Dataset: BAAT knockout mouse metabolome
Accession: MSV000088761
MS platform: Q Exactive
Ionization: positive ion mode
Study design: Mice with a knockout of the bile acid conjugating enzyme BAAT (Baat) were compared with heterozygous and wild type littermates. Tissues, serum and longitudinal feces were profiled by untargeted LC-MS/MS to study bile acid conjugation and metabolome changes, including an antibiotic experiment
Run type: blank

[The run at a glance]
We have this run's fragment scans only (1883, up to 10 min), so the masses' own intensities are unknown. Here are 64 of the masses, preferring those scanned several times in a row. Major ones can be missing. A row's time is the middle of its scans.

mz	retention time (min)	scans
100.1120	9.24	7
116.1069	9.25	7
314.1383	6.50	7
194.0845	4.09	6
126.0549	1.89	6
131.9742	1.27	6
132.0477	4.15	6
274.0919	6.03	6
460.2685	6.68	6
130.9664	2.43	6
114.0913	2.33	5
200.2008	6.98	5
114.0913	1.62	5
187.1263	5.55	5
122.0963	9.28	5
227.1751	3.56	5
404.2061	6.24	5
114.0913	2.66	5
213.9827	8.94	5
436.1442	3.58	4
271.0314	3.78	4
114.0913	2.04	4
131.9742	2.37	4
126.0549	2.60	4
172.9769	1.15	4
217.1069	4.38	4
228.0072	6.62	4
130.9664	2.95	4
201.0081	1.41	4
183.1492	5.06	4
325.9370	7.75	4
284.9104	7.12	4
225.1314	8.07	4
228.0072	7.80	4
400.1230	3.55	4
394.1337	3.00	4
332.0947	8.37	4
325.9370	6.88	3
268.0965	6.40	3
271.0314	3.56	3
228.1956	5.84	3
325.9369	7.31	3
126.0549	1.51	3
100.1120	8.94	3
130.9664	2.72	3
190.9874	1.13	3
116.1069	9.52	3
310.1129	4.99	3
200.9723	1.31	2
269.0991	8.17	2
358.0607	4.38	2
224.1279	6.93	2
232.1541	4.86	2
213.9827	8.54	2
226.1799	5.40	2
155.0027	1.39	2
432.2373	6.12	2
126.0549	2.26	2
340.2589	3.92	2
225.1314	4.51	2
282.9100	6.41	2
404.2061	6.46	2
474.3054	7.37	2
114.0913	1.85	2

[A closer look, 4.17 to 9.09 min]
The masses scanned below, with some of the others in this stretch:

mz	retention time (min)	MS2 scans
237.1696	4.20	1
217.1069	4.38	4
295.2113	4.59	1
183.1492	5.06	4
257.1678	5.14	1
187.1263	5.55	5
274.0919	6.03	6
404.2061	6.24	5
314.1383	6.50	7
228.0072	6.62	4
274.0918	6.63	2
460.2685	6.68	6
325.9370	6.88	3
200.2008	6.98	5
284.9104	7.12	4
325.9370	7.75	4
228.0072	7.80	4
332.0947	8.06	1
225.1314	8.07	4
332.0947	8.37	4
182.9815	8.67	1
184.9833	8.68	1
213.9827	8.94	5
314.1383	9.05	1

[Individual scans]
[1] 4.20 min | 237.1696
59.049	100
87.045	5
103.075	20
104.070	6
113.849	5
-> Likely formula C11H24O5 ([M+H]+, ion C11H25O5+). Estimated probability 0.98.
Fragment ions:
  59.049: C3H7O+
  87.045: C4H7O2+
  103.075: C5H11O2+

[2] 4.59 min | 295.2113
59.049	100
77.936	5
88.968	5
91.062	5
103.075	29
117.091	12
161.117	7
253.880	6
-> Likely formula C14H30O6 ([M+H]+, ion C14H31O6+). Estimated probability 0.96. Likely class: Organooxygen compounds.
Possible structures for C14H30O6 [M+H]+ (probability):
  CC(O)COC(C)COC(C)COC(C)COCCO (in silico): 7%
  COCCOCCCOCCCOCCOCCOC (in silico): 4%
  something else: 89%
Fragment ions:
  59.049: C3H7O+
  103.075: C5H11O2+
  117.091: C6H13O2+
  161.117: C8H17O3+

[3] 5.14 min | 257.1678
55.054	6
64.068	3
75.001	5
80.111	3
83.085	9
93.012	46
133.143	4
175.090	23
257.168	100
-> Likely formula C13H24N2OS ([M+H]+, ion C13H25N2OS+). Estimated probability 0.97.
Fragment ions:
  55.054: C4H7+
  83.085: C6H11+
  175.090: C7H15N2OS+ (loss of C6H10)
  257.168: C13H25N2OS+ precursor

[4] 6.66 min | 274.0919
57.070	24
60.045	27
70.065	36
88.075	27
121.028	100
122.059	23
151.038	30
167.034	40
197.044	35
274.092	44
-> Tentatively 5-N-Acetyl-2-deoxy-2,3-didehydro-neuraminic acid, CC(=O)NC1C(O)C=C(C(=O)O)OC1C(O)C(O)CO or a related isomer (C11H17NO8, [M+H-H2O]+). Estimated probability 0.52.
Possible structures for C11H17NO8 [M+H-H2O]+ (probability):
  5-N-Acetyl-2-deoxy-2,3-didehydro-neuraminic acid, CC(=O)NC1C(O)C=C(C(=O)O)OC1C(O)C(O)CO: 39%
  CC(=O)NC1C2CC(O)(OC1C(O)C(O)CO)C(=O)O2: 4%
  something else: 57%
Fragment ions:
  57.070: C4H9+
  60.045: C2H6NO+
  70.065: C4H8N+
  88.075: C4H10NO+
  121.028: C7H5O2+
  122.059: C7H8NO+
  151.038: C8H7O3+
  167.034: C8H7O4+
  197.044: C9H9O5+ (loss of C2H7NO2)
  274.092: C11H16NO7+ precursor

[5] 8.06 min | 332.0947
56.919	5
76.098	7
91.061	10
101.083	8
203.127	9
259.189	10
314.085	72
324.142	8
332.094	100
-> Ion formula probably C11H19NNaO9+. Estimated probability 0.62.
Possible structures for C11H19NO9 [M+Na]+ (probability):
  N-acetylneuraminate, CC(=O)NC1C(O)CC(O)(C(=O)O)OC1C(O)C(O)CO: 47%
  something else: 53%
Fragment ions:
  314.085: C11H17NNaO8+ (loss of H2O)
  332.094: C11H19NNaO9+ precursor

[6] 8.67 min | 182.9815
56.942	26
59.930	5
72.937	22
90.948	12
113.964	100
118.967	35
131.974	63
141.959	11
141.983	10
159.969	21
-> Reads as inorganic or metal-containing ion. Estimated probability 0.80.

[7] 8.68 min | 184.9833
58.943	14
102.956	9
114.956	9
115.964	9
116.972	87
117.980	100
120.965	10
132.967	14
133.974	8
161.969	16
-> Reads as inorganic or metal-containing ion. Estimated probability 0.80.

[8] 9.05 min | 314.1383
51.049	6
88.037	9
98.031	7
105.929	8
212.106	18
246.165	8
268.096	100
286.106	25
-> Tentative formulas, best first: C18H20NO4+ 0.38. Neutral losses: C2H6O to 268.096.

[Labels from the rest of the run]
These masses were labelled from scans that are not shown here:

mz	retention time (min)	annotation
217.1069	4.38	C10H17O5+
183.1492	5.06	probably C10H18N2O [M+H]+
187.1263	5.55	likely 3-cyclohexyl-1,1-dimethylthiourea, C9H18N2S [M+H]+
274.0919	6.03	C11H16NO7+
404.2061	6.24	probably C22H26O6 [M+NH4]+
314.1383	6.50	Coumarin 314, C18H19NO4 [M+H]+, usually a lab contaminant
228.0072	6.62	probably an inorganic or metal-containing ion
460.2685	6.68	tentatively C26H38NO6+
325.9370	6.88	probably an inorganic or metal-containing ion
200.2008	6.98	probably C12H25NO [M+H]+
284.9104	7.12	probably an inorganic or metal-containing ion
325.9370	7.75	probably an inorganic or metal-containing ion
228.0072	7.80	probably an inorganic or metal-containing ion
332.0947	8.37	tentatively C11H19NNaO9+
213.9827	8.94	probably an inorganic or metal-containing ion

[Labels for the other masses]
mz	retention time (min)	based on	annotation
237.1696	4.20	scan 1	probably C11H24O5 [M+H]+
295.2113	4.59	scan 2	probably C14H30O6 [M+H]+
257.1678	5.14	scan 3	probably C13H24N2OS [M+H]+
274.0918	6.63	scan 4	tentatively 5-N-Acetyl-2-deoxy-2,3-didehydro-neuraminic acid or an isomer, C11H17NO8 [M+H-H2O]+
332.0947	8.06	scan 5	tentatively C11H19NNaO9+
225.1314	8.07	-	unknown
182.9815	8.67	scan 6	probably an inorganic or metal-containing ion
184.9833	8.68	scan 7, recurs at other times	probably an inorganic or metal-containing ion (perhaps background, or a peak's tail)
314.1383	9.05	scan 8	unknown